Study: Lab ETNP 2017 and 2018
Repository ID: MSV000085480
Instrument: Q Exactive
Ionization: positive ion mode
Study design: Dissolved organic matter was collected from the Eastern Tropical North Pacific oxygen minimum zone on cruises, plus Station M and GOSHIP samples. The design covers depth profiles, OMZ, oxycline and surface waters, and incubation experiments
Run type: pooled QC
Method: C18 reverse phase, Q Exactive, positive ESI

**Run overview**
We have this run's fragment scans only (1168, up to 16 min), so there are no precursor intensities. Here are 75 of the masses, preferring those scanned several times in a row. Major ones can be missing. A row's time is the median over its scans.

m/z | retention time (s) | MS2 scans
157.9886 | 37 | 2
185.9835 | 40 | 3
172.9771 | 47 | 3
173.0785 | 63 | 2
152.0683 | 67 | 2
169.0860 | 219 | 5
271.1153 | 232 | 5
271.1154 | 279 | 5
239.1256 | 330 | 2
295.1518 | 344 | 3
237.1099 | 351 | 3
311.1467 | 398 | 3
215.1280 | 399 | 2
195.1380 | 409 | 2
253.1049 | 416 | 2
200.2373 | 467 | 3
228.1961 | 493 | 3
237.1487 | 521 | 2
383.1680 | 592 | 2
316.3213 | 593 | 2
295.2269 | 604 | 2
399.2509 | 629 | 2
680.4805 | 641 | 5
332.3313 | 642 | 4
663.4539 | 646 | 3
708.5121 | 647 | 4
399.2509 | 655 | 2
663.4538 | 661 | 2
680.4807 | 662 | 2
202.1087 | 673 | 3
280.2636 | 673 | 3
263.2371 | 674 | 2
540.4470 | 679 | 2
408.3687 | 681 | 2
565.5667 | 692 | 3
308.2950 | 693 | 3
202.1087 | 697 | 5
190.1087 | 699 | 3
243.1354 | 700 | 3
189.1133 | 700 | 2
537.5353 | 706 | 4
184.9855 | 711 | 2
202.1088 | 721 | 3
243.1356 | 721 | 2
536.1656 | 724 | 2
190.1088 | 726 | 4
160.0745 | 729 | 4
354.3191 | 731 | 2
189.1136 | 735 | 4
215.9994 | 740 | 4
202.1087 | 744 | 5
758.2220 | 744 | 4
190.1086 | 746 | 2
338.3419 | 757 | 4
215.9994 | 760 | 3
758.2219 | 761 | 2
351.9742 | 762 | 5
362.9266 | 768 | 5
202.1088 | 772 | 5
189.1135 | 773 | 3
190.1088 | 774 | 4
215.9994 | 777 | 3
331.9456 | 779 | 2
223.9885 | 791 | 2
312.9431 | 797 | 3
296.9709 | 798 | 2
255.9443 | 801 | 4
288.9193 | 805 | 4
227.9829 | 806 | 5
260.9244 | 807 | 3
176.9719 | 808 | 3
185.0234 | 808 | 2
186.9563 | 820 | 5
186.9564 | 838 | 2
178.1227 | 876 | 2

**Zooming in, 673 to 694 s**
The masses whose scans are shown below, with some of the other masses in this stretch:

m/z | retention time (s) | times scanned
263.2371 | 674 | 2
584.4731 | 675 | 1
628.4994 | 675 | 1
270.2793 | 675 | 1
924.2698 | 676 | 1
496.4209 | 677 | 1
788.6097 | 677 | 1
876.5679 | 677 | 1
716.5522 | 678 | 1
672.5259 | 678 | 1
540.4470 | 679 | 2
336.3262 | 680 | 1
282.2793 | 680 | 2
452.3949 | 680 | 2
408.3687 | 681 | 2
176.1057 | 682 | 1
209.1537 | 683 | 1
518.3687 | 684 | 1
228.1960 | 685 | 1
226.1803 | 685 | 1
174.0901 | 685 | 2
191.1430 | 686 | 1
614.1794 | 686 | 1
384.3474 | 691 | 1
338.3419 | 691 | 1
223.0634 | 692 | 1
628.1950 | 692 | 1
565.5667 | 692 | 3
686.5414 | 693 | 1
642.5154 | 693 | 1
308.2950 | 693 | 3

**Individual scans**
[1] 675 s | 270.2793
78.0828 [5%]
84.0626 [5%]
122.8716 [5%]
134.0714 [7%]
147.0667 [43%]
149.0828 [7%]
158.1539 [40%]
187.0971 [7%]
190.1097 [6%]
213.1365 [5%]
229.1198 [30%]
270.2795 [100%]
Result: Ion formula C17H36NO+; adduct and structure open. A better scan would help confirm this.

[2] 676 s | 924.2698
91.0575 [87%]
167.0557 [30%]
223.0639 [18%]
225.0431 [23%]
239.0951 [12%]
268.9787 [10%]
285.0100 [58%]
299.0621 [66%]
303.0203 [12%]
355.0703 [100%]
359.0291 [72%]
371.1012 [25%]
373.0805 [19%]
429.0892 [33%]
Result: Reads as siloxane background ion.

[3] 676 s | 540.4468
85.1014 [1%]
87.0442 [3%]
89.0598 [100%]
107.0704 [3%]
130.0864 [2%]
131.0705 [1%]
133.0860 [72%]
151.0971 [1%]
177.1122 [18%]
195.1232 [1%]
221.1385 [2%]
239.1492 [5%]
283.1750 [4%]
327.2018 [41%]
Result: Tentatively CCCCCCCCCCCCCCOCCOCCOCCOCCOCCOCCOCCO or a related isomer (C28H58O8, [M+NH4]+). Class: Organooxygen compounds.
Peaks:
327.2018 C14H31O8+
283.1750 C12H27O7+
239.1492 C10H23O6+

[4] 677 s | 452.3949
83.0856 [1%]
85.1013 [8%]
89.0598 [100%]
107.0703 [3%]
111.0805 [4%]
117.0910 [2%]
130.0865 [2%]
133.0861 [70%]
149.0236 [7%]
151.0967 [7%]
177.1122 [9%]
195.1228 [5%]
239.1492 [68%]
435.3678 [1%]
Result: [M+NH4]+ of C24H50O6; probably CCCCCCCCCCCCCCOCCOCCOCCOCCOCCO or a near isomer. Class: Organooxygen compounds.
Peaks:
239.1492 C10H23O6+
195.1228 C8H19O5+
151.0967 C6H15O4+
111.0805 C7H11O+
85.1013 C6H13+

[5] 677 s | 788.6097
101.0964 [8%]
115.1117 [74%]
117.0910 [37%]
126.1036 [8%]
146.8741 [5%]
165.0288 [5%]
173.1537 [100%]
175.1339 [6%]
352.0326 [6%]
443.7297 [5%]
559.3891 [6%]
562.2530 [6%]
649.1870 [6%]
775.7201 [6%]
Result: Likely formula C40H82O13 ([M+NH4]+, ion C40H86NO13+). Class: Organooxygen compounds.
Structure candidates for C40H82O13 [M+NH4]+, most likely first:
CCCCOCC(C)OCC(C)OCC(C)OCC(C)OCC(C)OCC(C)OCC(C)OCC(C)OCC(C)OCC(C)OCC(C)OCC(C)O 49%
CCCCOC(C)COC(C)COC(C)COC(C)COC(C)COC(C)COC(C)COC(C)COC(C)COC(C)COC(C)COC(C)CO 15%
not listed 36%
Peaks:
175.1339 C9H19O3+
173.1537 C10H21O2+
117.0910 C6H13O2+
115.1117 C7H15O+
101.0964 C6H13O+

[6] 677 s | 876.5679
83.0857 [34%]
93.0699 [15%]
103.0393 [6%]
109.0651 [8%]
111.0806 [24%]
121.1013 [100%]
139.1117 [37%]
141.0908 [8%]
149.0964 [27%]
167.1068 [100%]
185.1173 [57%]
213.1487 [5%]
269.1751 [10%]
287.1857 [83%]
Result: Tentative composition C45H82NO15+.
Peaks:
287.1857 C15H27O5+
269.1751 C15H25O4+
213.1487 C12H21O3+
185.1173 C10H17O3+
167.1068 C10H15O2+
149.0964 C10H13O+
141.0908 C8H13O2+
139.1117 C9H15O+
121.1013 C9H13+
111.0806 C7H11O+
109.0651 C7H9O+
103.0393 C4H7O3+
93.0699 C7H9+
83.0857 C6H11+

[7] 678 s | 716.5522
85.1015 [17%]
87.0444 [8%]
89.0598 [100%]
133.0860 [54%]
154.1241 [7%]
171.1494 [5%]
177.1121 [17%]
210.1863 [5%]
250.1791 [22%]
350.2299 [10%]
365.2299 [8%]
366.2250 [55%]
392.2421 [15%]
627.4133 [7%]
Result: Likely formula C36H74O12 ([M+NH4]+, ion C36H78NO12+). A better scan would help confirm this.
Structure candidates for C36H74O12 [M+NH4]+, most likely first:
CCCCCCCCCCCCCCOCCOCCOCCOCCOCCOCCOCCOCCOCCOCCOCCO 12%
not listed 88%
Peaks:
210.1863 C13H24NO+
177.1121 C8H17O4+
133.0860 C6H13O3+
89.0598 C4H9O2+
87.0444 C4H7O2+
85.1015 C6H13+

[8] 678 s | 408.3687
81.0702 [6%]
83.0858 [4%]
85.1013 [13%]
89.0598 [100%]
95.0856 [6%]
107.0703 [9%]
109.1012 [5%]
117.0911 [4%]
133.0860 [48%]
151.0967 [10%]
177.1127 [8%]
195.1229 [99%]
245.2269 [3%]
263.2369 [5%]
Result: Tentatively 2-[2-[2-(2-tetradecoxyethoxy)ethoxy]ethoxy]ethanol, CCCCCCCCCCCCCCOCCOCCOCCOCCO or a related isomer (C22H46O5, [M+NH4]+). Class: Organooxygen compounds.
Peaks:
195.1229 C8H19O5+
151.0967 C6H15O4+
109.1012 C8H13+
107.0703 C4H11O3+
95.0856 C7H11+
85.1013 C6H13+
83.0858 C6H11+
81.0702 C6H9+

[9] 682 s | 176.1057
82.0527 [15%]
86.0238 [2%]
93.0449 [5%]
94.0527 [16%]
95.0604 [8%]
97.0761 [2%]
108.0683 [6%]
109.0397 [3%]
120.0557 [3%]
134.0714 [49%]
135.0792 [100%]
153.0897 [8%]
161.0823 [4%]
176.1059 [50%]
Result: Small ions: 134.0714 C7H8N3+.

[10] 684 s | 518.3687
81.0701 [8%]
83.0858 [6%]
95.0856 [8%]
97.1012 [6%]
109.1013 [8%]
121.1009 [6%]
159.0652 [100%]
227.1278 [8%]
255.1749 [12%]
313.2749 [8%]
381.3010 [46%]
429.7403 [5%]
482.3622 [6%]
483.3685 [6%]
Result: Tentatively 2,3-diacetyloxypropyl 12-acetyloxyoctadecanoate, CCCCCCC(CCCCCCCCCCC(=O)OCC(COC(C)=O)OC(C)=O)OC(C)=O or a related isomer (C27H48O8, [M+NH4]+).
Structure candidates for C27H48O8 [M+NH4]+, most likely first:
2,3-diacetyloxypropyl 12-acetyloxyoctadecanoate, CCCCCCC(CCCCCCCCCCC(=O)OCC(COC(C)=O)OC(C)=O)OC(C)=O 23%
2,3-diacetyloxypropyl 9-acetyloxyoctadecanoate, CCCCCCCCCC(CCCCCCCC(=O)OCC(COC(C)=O)OC(C)=O)OC(C)=O 8%
2,3-diacetyloxypropyl 10-acetyloxyoctadecanoate, CCCCCCCCC(CCCCCCCCC(=O)OCC(COC(C)=O)OC(C)=O)OC(C)=O 8%
1,3-diacetyloxypropan-2-yl 10-acetyloxyoctadecanoate, CCCCCCCCC(CCCCCCCCC(=O)OC(COC(C)=O)COC(C)=O)OC(C)=O 6%
1,3-diacetyloxypropan-2-yl 9-acetyloxyoctadecanoate, CCCCCCCCCC(CCCCCCCC(=O)OC(COC(C)=O)COC(C)=O)OC(C)=O 5%
not listed 50%
Peaks:
381.3010 C23H41O4+
313.2749 C19H37O3+
255.1749 C18H23O+
227.1278 C12H19O4+
159.0652 C7H11O4+
121.1009 C9H13+
109.1013 C8H13+
97.1012 C7H13+
95.0856 C7H11+
83.0858 C6H11+
81.0701 C6H9+

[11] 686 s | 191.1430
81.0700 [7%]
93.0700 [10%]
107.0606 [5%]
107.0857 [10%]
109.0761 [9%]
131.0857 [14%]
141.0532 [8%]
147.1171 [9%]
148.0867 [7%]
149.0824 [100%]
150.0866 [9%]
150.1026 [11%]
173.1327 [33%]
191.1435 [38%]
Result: Ion formula C13H19O+; adduct and structure open. A better scan would help confirm this.

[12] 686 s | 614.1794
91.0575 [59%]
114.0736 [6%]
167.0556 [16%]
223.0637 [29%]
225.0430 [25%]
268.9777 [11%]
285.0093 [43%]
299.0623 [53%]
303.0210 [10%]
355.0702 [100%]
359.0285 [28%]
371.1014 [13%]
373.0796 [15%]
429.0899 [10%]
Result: Reads as siloxane background ion.

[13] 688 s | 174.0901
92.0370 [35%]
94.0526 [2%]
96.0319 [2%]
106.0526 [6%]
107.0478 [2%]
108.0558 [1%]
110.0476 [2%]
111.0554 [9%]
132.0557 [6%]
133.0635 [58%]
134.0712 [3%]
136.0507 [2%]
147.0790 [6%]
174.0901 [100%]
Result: Small ions: 134.0712 C7H8N3+, 132.0557 C7H6N3+.

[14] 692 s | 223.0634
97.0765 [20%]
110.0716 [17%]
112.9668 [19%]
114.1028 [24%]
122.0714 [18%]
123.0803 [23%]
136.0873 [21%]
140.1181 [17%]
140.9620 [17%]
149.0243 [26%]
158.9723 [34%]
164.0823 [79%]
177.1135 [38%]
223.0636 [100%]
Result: Small ions: 136.0873 C7H10N3+, 122.0714 C6H8N3+, 110.0716 C5H8N3+, 97.0765 C5H9N2+. Commonly read as 110.0716 (histidine immonium), though other structures fit.

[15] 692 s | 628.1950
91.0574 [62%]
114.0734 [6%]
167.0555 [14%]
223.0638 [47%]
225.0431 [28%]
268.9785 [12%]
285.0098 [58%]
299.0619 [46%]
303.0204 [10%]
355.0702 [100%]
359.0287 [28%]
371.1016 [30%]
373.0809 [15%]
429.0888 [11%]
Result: Reads as siloxane background ion.

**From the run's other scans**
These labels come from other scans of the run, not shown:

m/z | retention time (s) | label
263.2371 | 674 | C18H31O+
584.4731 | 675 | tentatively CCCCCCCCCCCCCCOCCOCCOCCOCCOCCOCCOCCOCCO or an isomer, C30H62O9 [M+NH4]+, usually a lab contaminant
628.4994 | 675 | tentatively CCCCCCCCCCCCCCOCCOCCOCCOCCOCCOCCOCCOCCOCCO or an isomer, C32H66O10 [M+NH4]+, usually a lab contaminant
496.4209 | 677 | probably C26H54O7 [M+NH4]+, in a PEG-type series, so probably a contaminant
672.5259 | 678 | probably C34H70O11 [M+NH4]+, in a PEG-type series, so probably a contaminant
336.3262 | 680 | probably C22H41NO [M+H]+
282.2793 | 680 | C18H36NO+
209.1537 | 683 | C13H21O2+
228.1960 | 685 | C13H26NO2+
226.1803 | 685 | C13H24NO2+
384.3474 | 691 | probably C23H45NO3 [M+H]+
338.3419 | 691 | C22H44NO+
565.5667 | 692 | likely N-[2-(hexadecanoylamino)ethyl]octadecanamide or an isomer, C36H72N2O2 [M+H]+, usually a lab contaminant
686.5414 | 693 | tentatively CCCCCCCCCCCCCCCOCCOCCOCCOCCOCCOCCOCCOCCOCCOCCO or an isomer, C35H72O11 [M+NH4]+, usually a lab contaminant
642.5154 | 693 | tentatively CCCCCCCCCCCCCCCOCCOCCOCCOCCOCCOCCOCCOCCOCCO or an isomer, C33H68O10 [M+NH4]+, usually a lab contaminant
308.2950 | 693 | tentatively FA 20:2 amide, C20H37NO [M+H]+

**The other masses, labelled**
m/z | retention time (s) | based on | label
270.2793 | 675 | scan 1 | probably C17H36NO+
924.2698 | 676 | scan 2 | probably a siloxane background ion
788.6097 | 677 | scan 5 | probably C40H82O13 [M+NH4]+
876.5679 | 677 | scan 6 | tentatively C45H82NO15+
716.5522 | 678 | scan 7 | probably C36H74O12 [M+NH4]+, in a PEG-type series, so probably a contaminant
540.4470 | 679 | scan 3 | tentatively CCCCCCCCCCCCCCOCCOCCOCCOCCOCCOCCOCCO or an isomer, C28H58O8 [M+NH4]+, usually a lab contaminant
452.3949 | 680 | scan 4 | likely CCCCCCCCCCCCCCOCCOCCOCCOCCOCCO or an isomer, C24H50O6 [M+NH4]+, usually a lab contaminant
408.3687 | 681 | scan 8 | tentatively 2-[2-[2-(2-tetradecoxyethoxy)ethoxy]ethoxy]ethanol or an isomer, C22H46O5 [M+NH4]+, usually a lab contaminant
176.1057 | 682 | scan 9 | no label
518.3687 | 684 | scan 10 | tentatively 2,3-diacetyloxypropyl 12-acetyloxyoctadecanoate or an isomer, C27H48O8 [M+NH4]+
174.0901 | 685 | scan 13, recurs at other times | no label (perhaps background, or a peak's tail)
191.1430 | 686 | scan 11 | probably C13H19O+
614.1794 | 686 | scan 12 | probably a siloxane background ion
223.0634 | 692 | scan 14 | no label
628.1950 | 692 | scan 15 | probably a siloxane background ion